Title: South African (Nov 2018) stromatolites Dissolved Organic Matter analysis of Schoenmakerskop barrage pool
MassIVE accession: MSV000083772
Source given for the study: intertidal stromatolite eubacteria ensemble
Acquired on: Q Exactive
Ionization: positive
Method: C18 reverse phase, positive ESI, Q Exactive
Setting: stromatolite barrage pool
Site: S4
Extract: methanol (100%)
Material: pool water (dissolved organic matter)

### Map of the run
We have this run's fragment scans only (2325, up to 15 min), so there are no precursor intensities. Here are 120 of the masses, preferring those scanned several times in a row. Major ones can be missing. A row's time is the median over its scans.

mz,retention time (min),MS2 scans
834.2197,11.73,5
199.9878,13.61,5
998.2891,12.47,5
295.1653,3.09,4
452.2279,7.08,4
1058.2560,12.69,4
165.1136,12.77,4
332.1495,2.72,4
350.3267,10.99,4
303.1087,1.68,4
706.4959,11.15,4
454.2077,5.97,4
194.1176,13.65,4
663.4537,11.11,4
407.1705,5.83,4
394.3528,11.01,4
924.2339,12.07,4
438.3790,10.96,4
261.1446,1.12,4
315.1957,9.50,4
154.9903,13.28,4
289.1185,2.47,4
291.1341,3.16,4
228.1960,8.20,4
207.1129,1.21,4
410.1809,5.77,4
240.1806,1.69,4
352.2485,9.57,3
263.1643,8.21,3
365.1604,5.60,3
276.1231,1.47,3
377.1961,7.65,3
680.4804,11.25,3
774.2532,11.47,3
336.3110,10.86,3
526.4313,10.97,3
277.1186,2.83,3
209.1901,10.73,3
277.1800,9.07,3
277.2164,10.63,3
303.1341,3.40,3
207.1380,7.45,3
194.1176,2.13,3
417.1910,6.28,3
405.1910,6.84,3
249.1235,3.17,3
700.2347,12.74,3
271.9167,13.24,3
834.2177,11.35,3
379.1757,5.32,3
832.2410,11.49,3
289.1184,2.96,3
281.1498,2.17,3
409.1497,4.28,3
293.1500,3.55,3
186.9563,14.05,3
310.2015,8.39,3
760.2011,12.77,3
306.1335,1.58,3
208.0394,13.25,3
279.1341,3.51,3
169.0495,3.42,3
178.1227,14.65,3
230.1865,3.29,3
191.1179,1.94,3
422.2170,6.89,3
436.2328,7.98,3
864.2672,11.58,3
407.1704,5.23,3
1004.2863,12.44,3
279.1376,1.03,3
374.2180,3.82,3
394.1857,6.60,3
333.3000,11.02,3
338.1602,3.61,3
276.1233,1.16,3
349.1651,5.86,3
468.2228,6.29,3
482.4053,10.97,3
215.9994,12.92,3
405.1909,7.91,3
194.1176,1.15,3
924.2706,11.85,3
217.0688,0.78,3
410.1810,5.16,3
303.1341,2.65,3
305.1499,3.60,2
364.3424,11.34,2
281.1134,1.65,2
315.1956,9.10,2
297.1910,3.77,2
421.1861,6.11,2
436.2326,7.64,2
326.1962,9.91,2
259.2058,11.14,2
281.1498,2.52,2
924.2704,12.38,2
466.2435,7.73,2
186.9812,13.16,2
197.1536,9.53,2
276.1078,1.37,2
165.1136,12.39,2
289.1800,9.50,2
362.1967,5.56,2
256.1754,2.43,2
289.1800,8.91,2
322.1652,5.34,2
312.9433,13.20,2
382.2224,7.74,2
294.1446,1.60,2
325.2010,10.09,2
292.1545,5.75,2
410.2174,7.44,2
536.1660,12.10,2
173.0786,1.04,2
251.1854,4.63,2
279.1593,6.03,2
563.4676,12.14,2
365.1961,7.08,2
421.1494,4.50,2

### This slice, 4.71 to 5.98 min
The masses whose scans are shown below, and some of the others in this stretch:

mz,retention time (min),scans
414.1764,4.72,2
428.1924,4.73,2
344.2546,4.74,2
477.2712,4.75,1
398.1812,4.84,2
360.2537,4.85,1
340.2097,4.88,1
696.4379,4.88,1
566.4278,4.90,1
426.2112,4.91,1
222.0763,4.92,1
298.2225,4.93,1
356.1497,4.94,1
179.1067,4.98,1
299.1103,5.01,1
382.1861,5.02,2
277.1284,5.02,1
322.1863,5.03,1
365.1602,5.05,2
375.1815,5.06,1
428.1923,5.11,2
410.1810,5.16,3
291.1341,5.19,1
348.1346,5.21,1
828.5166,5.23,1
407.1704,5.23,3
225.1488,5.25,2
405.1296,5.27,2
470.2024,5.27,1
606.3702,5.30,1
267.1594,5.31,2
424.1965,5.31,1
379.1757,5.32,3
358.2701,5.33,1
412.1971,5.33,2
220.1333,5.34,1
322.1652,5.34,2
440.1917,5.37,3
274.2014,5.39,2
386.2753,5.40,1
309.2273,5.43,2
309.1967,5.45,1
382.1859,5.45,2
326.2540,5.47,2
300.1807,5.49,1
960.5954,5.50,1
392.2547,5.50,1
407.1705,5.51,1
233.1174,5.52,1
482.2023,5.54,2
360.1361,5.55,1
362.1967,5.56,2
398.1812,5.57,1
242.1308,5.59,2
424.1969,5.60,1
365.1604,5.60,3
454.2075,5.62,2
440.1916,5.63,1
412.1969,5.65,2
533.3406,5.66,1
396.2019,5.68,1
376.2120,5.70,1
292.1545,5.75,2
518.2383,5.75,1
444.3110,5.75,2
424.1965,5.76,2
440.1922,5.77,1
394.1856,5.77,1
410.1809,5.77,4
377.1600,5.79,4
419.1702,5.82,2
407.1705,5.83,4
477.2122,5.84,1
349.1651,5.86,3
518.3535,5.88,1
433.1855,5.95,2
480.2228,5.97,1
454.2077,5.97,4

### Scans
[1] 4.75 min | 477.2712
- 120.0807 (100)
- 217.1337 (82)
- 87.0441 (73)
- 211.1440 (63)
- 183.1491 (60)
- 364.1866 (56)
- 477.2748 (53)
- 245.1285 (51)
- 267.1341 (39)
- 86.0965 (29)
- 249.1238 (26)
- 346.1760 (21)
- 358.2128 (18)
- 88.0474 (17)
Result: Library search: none. Candidate ion formulas, none certain: C24H37N4O6+, score 0.58. If right, neutral C24H36N4O6, [M+H]+. Assuming C24H37N4O6+: assigned product ions: 364.1866 C18H26N3O5+, 358.2128 C20H28N3O3+, 346.1760 C18H24N3O4+, 267.1341 C13H19N2O4+, 249.1238 C13H17N2O3+, 245.1285 C14H17N2O2+, 217.1337 C13H17N2O+, 211.1440 C11H19N2O2+, 183.1491 C10H19N2O+, 120.0807 C8H10N+, 87.0441 C4H7O2+, 86.0965 C5H12N+.

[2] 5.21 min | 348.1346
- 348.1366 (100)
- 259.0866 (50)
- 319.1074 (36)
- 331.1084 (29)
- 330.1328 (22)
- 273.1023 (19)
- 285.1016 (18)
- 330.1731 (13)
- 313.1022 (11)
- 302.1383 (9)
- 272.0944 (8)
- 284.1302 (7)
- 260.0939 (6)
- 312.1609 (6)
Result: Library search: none. Candidate ion formulas, none certain: C20H18N3O3+, score 0.93. If right, neutral C20H17N3O3, [M+H]+. Assuming C20H18N3O3+: assigned product ions: 331.1084 C20H15N2O3+, 319.1074 C19H15N2O3+, 285.1016 C19H13N2O+, 273.1023 C18H13N2O+, 259.0866 C17H11N2O+. Precursor loses NH3 to 331.1084, C2H5NO2 to 273.1023.

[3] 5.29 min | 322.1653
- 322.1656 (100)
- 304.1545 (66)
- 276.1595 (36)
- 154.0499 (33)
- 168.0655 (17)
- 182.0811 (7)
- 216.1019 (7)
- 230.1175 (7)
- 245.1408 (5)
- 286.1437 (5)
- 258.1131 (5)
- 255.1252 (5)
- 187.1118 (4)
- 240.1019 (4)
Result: Likely formula C17H23NO5 ([M+H]+, ion C17H24NO5+).
Annotated peaks:
- m/z 322.1656 C17H24NO5+ (precursor)
- m/z 304.1545 C17H22NO4+
- m/z 286.1437 C17H20NO3+
- m/z 276.1595 C16H22NO3+
- m/z 258.1131 C15H16NO3+
- m/z 240.1019 C15H14NO2+
- m/z 230.1175 C14H16NO2+
- m/z 216.1019 C13H14NO2+
- m/z 187.1118 C13H15O+
- m/z 182.0811 C9H12NO3+
- m/z 168.0655 C8H10NO3+
- m/z 154.0499 C7H8NO3+

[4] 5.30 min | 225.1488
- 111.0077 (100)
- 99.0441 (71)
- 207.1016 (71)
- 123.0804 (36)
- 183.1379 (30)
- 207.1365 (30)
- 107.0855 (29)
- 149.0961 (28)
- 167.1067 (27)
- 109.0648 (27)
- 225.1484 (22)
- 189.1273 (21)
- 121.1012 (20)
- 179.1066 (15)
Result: Likely formula C13H20O3 ([M+H]+, ion C13H21O3+).
Annotated peaks:
- m/z 225.1484 C13H21O3+ (precursor)
- m/z 189.1273 C13H17O+
- m/z 183.1379 C11H19O2+
- m/z 179.1066 C11H15O2+
- m/z 167.1067 C10H15O2+
- m/z 149.0961 C10H13O+
- m/z 123.0804 C8H11O+
- m/z 111.0077 C5H3O3+
- m/z 109.0648 C7H9O+
- m/z 107.0855 C8H11+
- m/z 99.0441 C5H7O2+

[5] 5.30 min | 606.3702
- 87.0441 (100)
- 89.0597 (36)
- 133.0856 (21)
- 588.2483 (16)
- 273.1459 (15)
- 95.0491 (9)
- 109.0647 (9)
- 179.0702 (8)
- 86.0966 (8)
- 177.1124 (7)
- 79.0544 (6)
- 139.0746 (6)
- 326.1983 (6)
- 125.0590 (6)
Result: Likely formula C26H52O14 ([M+NH4]+, ion C26H56NO14+). This scan alone may not settle the call.
Candidates for C26H52O14 [M+NH4]+, with the chance of each:
- CC(=O)OCCOCCOCCOCCOCCOCCOCCOCCOCCOCCOCCOCCO (in silico) 0.21
- other 0.79
Annotated peaks:
- m/z 179.0702 C10H11O3+
- m/z 177.1124 C8H17O4+
- m/z 139.0746 C8H11O2+
- m/z 133.0856 C6H13O3+
- m/z 125.0590 C7H9O2+
- m/z 109.0647 C7H9O+
- m/z 95.0491 C6H7O+
- m/z 89.0597 C4H9O2+
- m/z 87.0441 C4H7O2+
- m/z 79.0544 C6H7+

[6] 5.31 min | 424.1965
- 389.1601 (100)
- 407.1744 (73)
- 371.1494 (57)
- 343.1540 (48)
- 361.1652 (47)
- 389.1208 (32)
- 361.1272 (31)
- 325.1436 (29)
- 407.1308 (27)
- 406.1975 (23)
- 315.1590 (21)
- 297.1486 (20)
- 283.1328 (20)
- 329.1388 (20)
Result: Likely formula C21H26O8 ([M+NH4]+, ion C21H30NO8+).
Annotated peaks:
- m/z 389.1601 C21H25O7+
- m/z 371.1494 C21H23O6+
- m/z 361.1652 C20H25O6+
- m/z 361.1272 C19H21O7+
- m/z 343.1540 C20H23O5+
- m/z 329.1388 C19H21O5+
- m/z 325.1436 C20H21O4+
- m/z 315.1590 C19H23O4+
- m/z 297.1486 C19H21O3+
- m/z 283.1328 C18H19O3+

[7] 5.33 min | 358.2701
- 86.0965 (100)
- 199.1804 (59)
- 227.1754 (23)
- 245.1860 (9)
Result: Likely formula C18H35N3O4 ([M+H]+, ion C18H36N3O4+).
Candidates for C18H35N3O4 [M+H]+, with the chance of each:
- Leu-leu-leu, CC(C)CC(N)C(=O)NC(CC(C)C)C(=O)NC(CC(C)C)C(=O)O 0.15
- Ile-Ile-Ile, CCC(C)C(N)C(=O)NC(C(=O)NC(C(=O)O)C(C)CC)C(C)CC 0.04
- other 0.81
Annotated peaks:
- m/z 245.1860 C12H25N2O3+
- m/z 227.1754 C12H23N2O2+
- m/z 199.1804 C11H23N2O+
- m/z 86.0965 C5H12N+

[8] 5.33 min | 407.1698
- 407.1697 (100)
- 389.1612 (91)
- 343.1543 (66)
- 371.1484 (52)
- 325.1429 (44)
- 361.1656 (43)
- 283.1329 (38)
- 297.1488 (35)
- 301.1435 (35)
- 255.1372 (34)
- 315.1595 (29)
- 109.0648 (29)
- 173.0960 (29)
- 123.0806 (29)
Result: Likely formula C21H26O8 ([M+H]+, ion C21H27O8+).
Annotated peaks:
- m/z 407.1697 C21H27O8+ (precursor)
- m/z 371.1484 C21H23O6+
- m/z 361.1656 C20H25O6+
- m/z 343.1543 C20H23O5+
- m/z 325.1429 C20H21O4+
- m/z 315.1595 C19H23O4+
- m/z 301.1435 C18H21O4+
- m/z 297.1488 C19H21O3+
- m/z 283.1329 C18H19O3+
- m/z 255.1372 C17H19O2+
- m/z 173.0960 C12H13O+
- m/z 123.0806 C8H11O+
- m/z 109.0648 C7H9O+

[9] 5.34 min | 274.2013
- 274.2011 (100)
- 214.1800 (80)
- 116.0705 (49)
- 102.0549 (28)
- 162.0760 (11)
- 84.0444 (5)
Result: Ion formula C14H28NO4+; adduct and structure open. Likely class: Carboxylic acids and derivatives.
Annotated peaks:
- m/z 274.2011 C14H28NO4+ (precursor)
- m/z 214.1800 C12H24NO2+
- m/z 162.0760 C6H12NO4+
- m/z 116.0705 C5H10NO2+
- m/z 102.0549 C4H8NO2+
- m/z 84.0444 C4H6NO+

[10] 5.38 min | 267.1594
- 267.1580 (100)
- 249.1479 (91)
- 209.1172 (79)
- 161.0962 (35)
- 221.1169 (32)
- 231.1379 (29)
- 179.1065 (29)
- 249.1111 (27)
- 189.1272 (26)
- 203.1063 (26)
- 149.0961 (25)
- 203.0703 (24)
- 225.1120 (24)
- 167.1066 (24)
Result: Ion formula C15H23O4+; adduct and structure open.
Annotated peaks:
- m/z 267.1580 C15H23O4+ (precursor)
- m/z 249.1479 C15H21O3+
- m/z 231.1379 C15H19O2+
- m/z 225.1120 C12H17O4+
- m/z 221.1169 C13H17O3+
- m/z 209.1172 C12H17O3+
- m/z 203.1063 C13H15O2+
- m/z 189.1272 C13H17O+
- m/z 179.1065 C11H15O2+
- m/z 167.1066 C10H15O2+
- m/z 161.0962 C11H13O+
- m/z 149.0961 C10H13O+

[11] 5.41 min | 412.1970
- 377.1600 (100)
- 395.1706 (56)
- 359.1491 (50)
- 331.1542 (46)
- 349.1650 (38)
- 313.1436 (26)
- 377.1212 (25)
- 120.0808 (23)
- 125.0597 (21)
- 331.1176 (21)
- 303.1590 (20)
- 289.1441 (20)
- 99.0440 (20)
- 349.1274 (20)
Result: Ion formula C20H30NO8+; adduct and structure open.
Annotated peaks:
- m/z 395.1706 C20H27O8+
- m/z 377.1600 C20H25O7+
- m/z 359.1491 C20H23O6+
- m/z 349.1650 C19H25O6+
- m/z 349.1274 C18H21O7+
- m/z 331.1542 C19H23O5+
- m/z 331.1176 C18H19O6+
- m/z 313.1436 C19H21O4+
- m/z 303.1590 C18H23O4+
- m/z 289.1441 C17H21O4+
- m/z 125.0597 C7H9O2+
- m/z 99.0440 C5H7O2+

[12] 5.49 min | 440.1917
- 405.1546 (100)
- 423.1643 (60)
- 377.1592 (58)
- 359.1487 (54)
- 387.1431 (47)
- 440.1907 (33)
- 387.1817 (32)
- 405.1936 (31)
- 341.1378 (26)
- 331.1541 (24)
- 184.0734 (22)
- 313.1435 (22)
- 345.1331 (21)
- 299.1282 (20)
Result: Ion formula C21H30NO9+; adduct and structure open.
Annotated peaks:
- m/z 440.1907 C21H30NO9+ (precursor)
- m/z 423.1643 C21H27O9+
- m/z 405.1546 C21H25O8+
- m/z 387.1431 C21H23O7+
- m/z 377.1592 C20H25O7+
- m/z 359.1487 C20H23O6+
- m/z 345.1331 C19H21O6+
- m/z 341.1378 C20H21O5+
- m/z 331.1541 C19H23O5+
- m/z 313.1435 C19H21O4+
- m/z 299.1282 C18H19O4+

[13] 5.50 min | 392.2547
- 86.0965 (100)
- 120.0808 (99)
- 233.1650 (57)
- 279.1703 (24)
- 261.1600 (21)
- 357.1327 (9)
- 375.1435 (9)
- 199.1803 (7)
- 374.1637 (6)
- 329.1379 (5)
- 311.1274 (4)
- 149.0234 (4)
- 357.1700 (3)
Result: Tentatively Phe-Leu-Ile, CCC(C)C(NC(=O)C(CC(C)C)NC(=O)C(N)Cc1ccccc1)C(=O)O or a related isomer (C21H33N3O4, [M+H]+). Likely class: Polypeptides.
Annotated peaks:
- m/z 279.1703 C15H23N2O3+
- m/z 261.1600 C15H21N2O2+
- m/z 233.1650 C14H21N2O+
- m/z 199.1803 C11H23N2O+
- m/z 120.0808 C8H10N+
- m/z 86.0965 C5H12N+

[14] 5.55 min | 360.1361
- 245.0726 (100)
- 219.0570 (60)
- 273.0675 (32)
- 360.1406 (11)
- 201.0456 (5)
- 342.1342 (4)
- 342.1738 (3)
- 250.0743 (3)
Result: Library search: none. Candidate ion formulas, none certain: C19H23NO4P+, score 0.63; C18H19FN3O4+, score 0.16; C20H23ClNO3+, score 0.09. If right, neutral C19H22NO4P, [M+H]+.

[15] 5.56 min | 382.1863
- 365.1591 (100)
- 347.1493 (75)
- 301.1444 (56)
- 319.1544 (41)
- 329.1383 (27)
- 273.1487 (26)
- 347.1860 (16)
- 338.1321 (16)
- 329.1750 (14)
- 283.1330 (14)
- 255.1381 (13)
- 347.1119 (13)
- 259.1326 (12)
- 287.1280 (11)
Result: Likely formula C19H24O7 ([M+NH4]+, ion C19H28NO7+).
Annotated peaks:
- m/z 365.1591 C19H25O7+
- m/z 347.1493 C19H23O6+
- m/z 329.1383 C19H21O5+
- m/z 319.1544 C18H23O5+
- m/z 287.1280 C17H19O4+
- m/z 283.1330 C18H19O3+
- m/z 273.1487 C17H21O3+
- m/z 259.1326 C16H19O3+
- m/z 255.1381 C17H19O2+

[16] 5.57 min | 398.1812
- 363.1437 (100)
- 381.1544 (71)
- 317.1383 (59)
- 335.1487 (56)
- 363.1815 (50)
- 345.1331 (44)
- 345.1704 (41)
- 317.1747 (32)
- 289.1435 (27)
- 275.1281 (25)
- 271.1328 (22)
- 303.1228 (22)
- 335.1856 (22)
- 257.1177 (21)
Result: Likely formula C19H24O8 ([M+NH4]+, ion C19H28NO8+).
Annotated peaks:
- m/z 381.1544 C19H25O8+
- m/z 363.1437 C19H23O7+
- m/z 345.1331 C19H21O6+
- m/z 335.1487 C18H23O6+
- m/z 317.1383 C18H21O5+
- m/z 303.1228 C17H19O5+
- m/z 289.1435 C17H21O4+
- m/z 275.1281 C16H19O4+
- m/z 271.1328 C17H19O3+
- m/z 257.1177 C16H17O3+

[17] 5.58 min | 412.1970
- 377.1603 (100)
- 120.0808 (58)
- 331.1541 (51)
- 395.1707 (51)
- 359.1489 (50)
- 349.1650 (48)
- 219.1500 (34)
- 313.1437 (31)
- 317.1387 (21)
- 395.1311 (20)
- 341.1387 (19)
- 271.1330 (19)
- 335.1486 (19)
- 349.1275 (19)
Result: Ion formula C20H30NO8+; adduct and structure open.
Annotated peaks:
- m/z 395.1707 C20H27O8+
- m/z 377.1603 C20H25O7+
- m/z 359.1489 C20H23O6+
- m/z 349.1650 C19H25O6+
- m/z 349.1275 C18H21O7+
- m/z 341.1387 C20H21O5+
- m/z 335.1486 C18H23O6+
- m/z 331.1541 C19H23O5+
- m/z 317.1387 C18H21O5+
- m/z 313.1437 C19H21O4+
- m/z 271.1330 C17H19O3+

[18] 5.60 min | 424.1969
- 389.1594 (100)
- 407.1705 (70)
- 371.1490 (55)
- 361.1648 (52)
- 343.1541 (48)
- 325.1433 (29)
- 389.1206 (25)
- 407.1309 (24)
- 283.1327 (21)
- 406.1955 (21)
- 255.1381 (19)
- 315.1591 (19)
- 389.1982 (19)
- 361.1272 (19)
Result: Likely formula C21H26O8 ([M+NH4]+, ion C21H30NO8+).
Annotated peaks:
- m/z 407.1705 C21H27O8+
- m/z 389.1594 C21H25O7+
- m/z 371.1490 C21H23O6+
- m/z 361.1648 C20H25O6+
- m/z 361.1272 C19H21O7+
- m/z 343.1541 C20H23O5+
- m/z 325.1433 C20H21O4+
- m/z 315.1591 C19H23O4+
- m/z 283.1327 C18H19O3+
- m/z 255.1381 C17H19O2+

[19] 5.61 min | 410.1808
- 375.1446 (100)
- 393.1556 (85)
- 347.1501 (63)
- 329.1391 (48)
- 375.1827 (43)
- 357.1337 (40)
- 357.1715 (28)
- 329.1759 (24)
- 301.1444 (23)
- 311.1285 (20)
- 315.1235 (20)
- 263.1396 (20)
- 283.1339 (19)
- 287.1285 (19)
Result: Likely formula C20H24O8 ([M+NH4]+, ion C20H28NO8+).
Annotated peaks:
- m/z 375.1446 C20H23O7+
- m/z 357.1337 C20H21O6+
- m/z 329.1391 C19H21O5+
- m/z 315.1235 C18H19O5+
- m/z 311.1285 C19H19O4+
- m/z 301.1444 C18H21O4+
- m/z 287.1285 C17H19O4+

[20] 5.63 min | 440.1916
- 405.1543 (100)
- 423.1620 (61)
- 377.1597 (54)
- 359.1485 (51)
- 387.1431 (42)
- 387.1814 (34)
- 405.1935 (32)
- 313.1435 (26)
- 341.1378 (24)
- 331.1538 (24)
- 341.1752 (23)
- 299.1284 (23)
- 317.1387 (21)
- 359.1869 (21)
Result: Likely formula C21H26O9 ([M+NH4]+, ion C21H30NO9+).
Annotated peaks:
- m/z 405.1543 C21H25O8+
- m/z 387.1431 C21H23O7+
- m/z 377.1597 C20H25O7+
- m/z 359.1485 C20H23O6+
- m/z 341.1378 C20H21O5+
- m/z 331.1538 C19H23O5+
- m/z 317.1387 C18H21O5+
- m/z 313.1435 C19H21O4+
- m/z 299.1284 C18H19O4+

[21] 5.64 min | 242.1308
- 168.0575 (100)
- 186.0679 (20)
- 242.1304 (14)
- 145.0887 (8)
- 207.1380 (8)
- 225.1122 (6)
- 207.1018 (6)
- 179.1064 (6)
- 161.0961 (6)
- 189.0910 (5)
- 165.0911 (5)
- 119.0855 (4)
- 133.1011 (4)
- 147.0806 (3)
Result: threo-Dihydrobupropion, CC(NC(C)(C)C)C(O)c1cccc(Cl)c1 or a close isomer (C13H20ClNO, [M+H]+).
Candidates for C13H20ClNO [M+H]+, with the chance of each:
- threo-Dihydrobupropion, CC(NC(C)(C)C)C(O)c1cccc(Cl)c1 0.49
- 2-(tert-butylamino)-1-(4-chlorophenyl)propan-1-ol, CC(NC(C)(C)C)C(O)c1ccc(Cl)cc1 0.05
- other 0.46
Annotated peaks:
- m/z 242.1304 C13H21ClNO+ (precursor)
- m/z 186.0679 C9H13ClNO+
- m/z 168.0575 C9H11ClN+

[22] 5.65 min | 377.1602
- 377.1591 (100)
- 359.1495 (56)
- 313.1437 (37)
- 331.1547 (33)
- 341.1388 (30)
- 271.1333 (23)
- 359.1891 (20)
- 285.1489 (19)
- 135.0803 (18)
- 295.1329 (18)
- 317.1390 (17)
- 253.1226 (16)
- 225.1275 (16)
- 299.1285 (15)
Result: Ion formula C20H25O7+; adduct and structure open.
Annotated peaks:
- m/z 377.1591 C20H25O7+ (precursor)
- m/z 359.1495 C20H23O6+
- m/z 341.1388 C20H21O5+
- m/z 331.1547 C19H23O5+
- m/z 317.1390 C18H21O5+
- m/z 313.1437 C19H21O4+
- m/z 299.1285 C18H19O4+
- m/z 295.1329 C19H19O3+
- m/z 285.1489 C18H21O3+
- m/z 271.1333 C17H19O3+
- m/z 253.1226 C17H17O2+
- m/z 225.1275 C16H17O+
- m/z 135.0803 C9H11O+

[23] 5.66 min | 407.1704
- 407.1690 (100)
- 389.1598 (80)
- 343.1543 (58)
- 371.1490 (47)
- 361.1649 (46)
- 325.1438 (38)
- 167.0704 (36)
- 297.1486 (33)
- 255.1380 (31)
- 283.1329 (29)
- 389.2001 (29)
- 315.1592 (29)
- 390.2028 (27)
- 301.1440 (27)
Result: Ion formula C21H27O8+; adduct and structure open.
Annotated peaks:
- m/z 407.1690 C21H27O8+ (precursor)
- m/z 389.1598 C21H25O7+
- m/z 371.1490 C21H23O6+
- m/z 361.1649 C20H25O6+
- m/z 343.1543 C20H23O5+
- m/z 325.1438 C20H21O4+
- m/z 315.1592 C19H23O4+
- m/z 301.1440 C18H21O4+
- m/z 297.1486 C19H21O3+
- m/z 283.1329 C18H19O3+
- m/z 255.1380 C17H19O2+
- m/z 167.0704 C9H11O3+

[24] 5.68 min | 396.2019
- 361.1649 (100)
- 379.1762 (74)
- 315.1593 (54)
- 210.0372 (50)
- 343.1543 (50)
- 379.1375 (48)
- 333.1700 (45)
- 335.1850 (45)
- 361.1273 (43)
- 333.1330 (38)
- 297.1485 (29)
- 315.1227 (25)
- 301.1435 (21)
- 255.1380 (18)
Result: Likely formula C20H26O7 ([M+NH4]+, ion C20H30NO7+).
Annotated peaks:
- m/z 379.1762 C20H27O7+
- m/z 361.1649 C20H25O6+
- m/z 343.1543 C20H23O5+
- m/z 335.1850 C19H27O5+
- m/z 333.1700 C19H25O5+
- m/z 333.1330 C18H21O6+
- m/z 315.1593 C19H23O4+
- m/z 315.1227 C18H19O5+
- m/z 301.1435 C18H21O4+
- m/z 297.1485 C19H21O3+
- m/z 255.1380 C17H19O2+

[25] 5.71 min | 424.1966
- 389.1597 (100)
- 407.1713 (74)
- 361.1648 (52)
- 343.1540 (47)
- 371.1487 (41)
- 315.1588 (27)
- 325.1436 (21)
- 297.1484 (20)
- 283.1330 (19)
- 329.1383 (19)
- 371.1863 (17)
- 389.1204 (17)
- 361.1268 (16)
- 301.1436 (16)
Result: Likely formula C21H26O8 ([M+NH4]+, ion C21H30NO8+).
Annotated peaks:
- m/z 389.1597 C21H25O7+
- m/z 371.1487 C21H23O6+
- m/z 361.1648 C20H25O6+
- m/z 343.1540 C20H23O5+
- m/z 329.1383 C19H21O5+
- m/z 325.1436 C20H21O4+
- m/z 315.1588 C19H23O4+
- m/z 301.1436 C18H21O4+
- m/z 297.1484 C19H21O3+
- m/z 283.1330 C18H19O3+

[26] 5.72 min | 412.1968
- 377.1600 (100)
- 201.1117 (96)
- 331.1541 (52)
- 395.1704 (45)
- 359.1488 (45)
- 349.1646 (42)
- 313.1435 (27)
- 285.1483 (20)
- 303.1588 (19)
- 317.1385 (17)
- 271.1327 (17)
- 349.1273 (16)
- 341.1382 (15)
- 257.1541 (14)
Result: Likely formula C20H26O8 ([M+NH4]+, ion C20H30NO8+).
Annotated peaks:
- m/z 395.1704 C20H27O8+
- m/z 377.1600 C20H25O7+
- m/z 359.1488 C20H23O6+
- m/z 349.1646 C19H25O6+
- m/z 349.1273 C18H21O7+
- m/z 341.1382 C20H21O5+
- m/z 331.1541 C19H23O5+
- m/z 317.1385 C18H21O5+
- m/z 313.1435 C19H21O4+
- m/z 303.1588 C18H23O4+
- m/z 285.1483 C18H21O3+
- m/z 271.1327 C17H19O3+
- m/z 257.1541 C17H21O2+
- m/z 201.1117 C10H17O4+

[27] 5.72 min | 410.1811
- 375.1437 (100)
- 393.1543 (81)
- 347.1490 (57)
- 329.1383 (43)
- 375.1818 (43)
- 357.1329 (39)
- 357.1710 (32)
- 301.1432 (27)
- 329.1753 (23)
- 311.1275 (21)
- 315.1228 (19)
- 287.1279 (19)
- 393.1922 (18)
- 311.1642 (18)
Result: Likely formula C20H24O8 ([M+NH4]+, ion C20H28NO8+).
Annotated peaks:
- m/z 393.1543 C20H25O8+
- m/z 375.1437 C20H23O7+
- m/z 357.1329 C20H21O6+
- m/z 347.1490 C19H23O6+
- m/z 329.1383 C19H21O5+
- m/z 315.1228 C18H19O5+
- m/z 311.1275 C19H19O4+
- m/z 301.1432 C18H21O4+
- m/z 287.1279 C17H19O4+

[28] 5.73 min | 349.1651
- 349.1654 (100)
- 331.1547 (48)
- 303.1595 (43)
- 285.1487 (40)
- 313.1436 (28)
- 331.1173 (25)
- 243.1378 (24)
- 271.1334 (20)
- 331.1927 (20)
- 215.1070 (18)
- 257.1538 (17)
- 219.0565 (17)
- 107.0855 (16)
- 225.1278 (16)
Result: Ion formula C19H25O6+; adduct and structure open.
Annotated peaks:
- m/z 349.1654 C19H25O6+ (precursor)
- m/z 331.1547 C19H23O5+
- m/z 313.1436 C19H21O4+
- m/z 303.1595 C18H23O4+
- m/z 285.1487 C18H21O3+
- m/z 271.1334 C17H19O3+
- m/z 257.1538 C17H21O2+
- m/z 243.1378 C16H19O2+
- m/z 225.1278 C16H17O+
- m/z 215.1070 C14H15O2+
- m/z 107.0855 C8H11+

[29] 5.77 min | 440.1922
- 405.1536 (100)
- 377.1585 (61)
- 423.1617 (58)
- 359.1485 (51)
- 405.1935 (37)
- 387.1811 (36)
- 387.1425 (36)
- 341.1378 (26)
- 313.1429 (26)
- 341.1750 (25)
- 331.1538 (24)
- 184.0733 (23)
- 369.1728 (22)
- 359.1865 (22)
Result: Likely formula C21H26O9 ([M+NH4]+, ion C21H30NO9+).
Annotated peaks:
- m/z 405.1536 C21H25O8+
- m/z 377.1585 C20H25O7+
- m/z 359.1485 C20H23O6+
- m/z 341.1378 C20H21O5+
- m/z 331.1538 C19H23O5+
- m/z 313.1429 C19H21O4+

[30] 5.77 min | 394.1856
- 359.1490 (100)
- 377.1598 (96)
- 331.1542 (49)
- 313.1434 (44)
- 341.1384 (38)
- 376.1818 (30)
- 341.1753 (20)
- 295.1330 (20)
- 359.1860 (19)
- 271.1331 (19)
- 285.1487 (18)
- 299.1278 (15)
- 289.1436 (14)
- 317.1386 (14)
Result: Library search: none. Candidate ion formulas, none certain: C20H28NO7+, score 0.84. If right, neutral C20H24O7, [M+NH4]+. Assuming C20H28NO7+: fragments: 377.1598 C20H25O7+, 359.1490 C20H23O6+, 341.1384 C20H21O5+, 331.1542 C19H23O5+, 317.1386 C18H21O5+, 313.1434 C19H21O4+, 299.1278 C18H19O4+, 295.1330 C19H19O3+, 289.1436 C17H21O4+, 285.1487 C18H21O3+, 271.1331 C17H19O3+. Precursor loses NH3 to 377.1598, H2O + NH3 to 359.1490.

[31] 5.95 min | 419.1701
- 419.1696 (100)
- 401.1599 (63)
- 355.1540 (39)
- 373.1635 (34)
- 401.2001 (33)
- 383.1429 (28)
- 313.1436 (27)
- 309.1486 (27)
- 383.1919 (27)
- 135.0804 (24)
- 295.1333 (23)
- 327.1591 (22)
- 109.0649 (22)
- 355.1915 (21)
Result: Ion formula C22H27O8+; adduct and structure open.
Annotated peaks:
- m/z 419.1696 C22H27O8+ (precursor)
- m/z 401.1599 C22H25O7+
- m/z 373.1635 C21H25O6+
- m/z 355.1540 C21H23O5+
- m/z 327.1591 C20H23O4+
- m/z 313.1436 C19H21O4+
- m/z 309.1486 C20H21O3+
- m/z 295.1333 C19H19O3+
- m/z 135.0804 C9H11O+
- m/z 109.0649 C7H9O+

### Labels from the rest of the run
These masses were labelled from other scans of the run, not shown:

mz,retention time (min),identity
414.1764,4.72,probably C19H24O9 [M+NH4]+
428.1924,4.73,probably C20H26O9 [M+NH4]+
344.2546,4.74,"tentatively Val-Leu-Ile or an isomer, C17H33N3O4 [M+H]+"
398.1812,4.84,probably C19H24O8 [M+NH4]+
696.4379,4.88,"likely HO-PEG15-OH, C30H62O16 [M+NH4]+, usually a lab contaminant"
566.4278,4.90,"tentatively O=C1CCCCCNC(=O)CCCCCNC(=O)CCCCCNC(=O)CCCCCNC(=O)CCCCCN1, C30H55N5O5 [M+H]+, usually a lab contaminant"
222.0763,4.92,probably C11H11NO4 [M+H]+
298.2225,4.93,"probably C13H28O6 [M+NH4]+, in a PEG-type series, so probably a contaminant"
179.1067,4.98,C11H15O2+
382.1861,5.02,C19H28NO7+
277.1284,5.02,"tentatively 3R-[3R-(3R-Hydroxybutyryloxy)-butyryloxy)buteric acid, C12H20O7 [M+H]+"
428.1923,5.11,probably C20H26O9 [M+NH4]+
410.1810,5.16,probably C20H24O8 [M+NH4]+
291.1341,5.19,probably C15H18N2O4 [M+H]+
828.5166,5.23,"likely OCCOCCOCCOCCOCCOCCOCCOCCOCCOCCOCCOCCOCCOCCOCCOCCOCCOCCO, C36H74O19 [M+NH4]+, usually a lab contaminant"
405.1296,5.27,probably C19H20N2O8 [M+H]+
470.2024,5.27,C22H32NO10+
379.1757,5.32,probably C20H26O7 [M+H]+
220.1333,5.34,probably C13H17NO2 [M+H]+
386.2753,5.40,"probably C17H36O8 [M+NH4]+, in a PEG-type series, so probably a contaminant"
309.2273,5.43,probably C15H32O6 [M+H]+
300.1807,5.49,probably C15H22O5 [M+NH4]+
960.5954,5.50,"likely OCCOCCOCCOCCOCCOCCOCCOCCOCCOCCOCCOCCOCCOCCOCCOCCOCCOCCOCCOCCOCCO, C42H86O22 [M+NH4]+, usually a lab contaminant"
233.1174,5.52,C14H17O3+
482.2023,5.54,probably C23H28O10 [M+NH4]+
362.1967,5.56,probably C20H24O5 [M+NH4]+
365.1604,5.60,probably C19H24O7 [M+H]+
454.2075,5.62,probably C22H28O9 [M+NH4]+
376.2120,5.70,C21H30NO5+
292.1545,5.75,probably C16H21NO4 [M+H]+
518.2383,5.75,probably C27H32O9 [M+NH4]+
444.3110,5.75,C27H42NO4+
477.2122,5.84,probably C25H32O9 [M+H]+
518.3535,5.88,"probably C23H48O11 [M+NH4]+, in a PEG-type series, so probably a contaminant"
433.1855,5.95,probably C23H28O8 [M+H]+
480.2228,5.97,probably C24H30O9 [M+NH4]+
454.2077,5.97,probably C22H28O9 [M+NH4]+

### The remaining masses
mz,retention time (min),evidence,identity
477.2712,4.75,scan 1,unknown
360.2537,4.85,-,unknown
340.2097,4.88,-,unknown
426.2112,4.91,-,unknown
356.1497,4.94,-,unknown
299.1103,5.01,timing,probably [M+Na]+ of the molecule that gives 277.1284 (C12H20O7)
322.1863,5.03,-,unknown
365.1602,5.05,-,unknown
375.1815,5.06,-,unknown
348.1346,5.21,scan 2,unknown
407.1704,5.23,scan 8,probably C21H26O8 [M+H]+
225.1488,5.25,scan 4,probably C13H20O3 [M+H]+
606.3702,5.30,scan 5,"probably C26H52O14 [M+NH4]+, in a PEG-type series, so probably a contaminant"
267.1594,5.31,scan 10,C15H23O4+
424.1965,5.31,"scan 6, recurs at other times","probably C21H26O8 [M+NH4]+ (perhaps background, or a peak's tail)"
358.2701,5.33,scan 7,probably C18H35N3O4 [M+H]+
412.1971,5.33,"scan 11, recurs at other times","C20H30NO8+ (perhaps background, or a peak's tail)"
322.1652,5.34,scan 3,probably C17H23NO5 [M+H]+
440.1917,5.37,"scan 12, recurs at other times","C21H30NO9+ (perhaps background, or a peak's tail)"
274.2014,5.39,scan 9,C14H28NO4+
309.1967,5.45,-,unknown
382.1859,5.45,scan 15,probably C19H24O7 [M+NH4]+
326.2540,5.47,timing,probably [M+NH4]+ of the molecule that gives 309.2273 (C15H32O6)
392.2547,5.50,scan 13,"tentatively Phe-Leu-Ile or an isomer, C21H33N3O4 [M+H]+"
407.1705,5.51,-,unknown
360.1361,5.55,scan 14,unknown
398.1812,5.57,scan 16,probably C19H24O8 [M+NH4]+
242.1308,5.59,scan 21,"threo-Dihydrobupropion or an isomer, C13H20ClNO [M+H]+"
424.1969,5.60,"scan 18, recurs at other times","probably C21H26O8 [M+NH4]+ (perhaps background, or a peak's tail)"
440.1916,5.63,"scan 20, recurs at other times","probably C21H26O9 [M+NH4]+ (perhaps background, or a peak's tail)"
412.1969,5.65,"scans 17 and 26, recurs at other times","probably C20H26O8 [M+NH4]+ (perhaps background, or a peak's tail)"
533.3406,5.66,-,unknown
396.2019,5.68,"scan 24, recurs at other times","probably C20H26O7 [M+NH4]+ (perhaps background, or a peak's tail)"
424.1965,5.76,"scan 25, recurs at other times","probably C21H26O8 [M+NH4]+ (perhaps background, or a peak's tail)"
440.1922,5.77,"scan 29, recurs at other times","probably C21H26O9 [M+NH4]+ (perhaps background, or a peak's tail)"
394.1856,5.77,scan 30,unknown
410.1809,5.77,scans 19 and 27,probably C20H24O8 [M+NH4]+
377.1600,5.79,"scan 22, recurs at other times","C20H25O7+ (perhaps background, or a peak's tail)"
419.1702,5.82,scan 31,C22H27O8+
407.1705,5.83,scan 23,C21H27O8+
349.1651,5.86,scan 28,C19H25O6+

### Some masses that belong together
- At 5.02 min, 2 masses probably come from one molecule, tentatively 3R-[3R-(3R-Hydroxybutyryloxy)-butyryloxy)buteric acid (C12H20O7): 277.1284 [M+H]+ and 299.1103 [M+Na]+.
- At 5.43 min, 2 masses probably come from one molecule, C15H32O6: 309.2273 [M+H]+ and 326.2540 [M+NH4]+.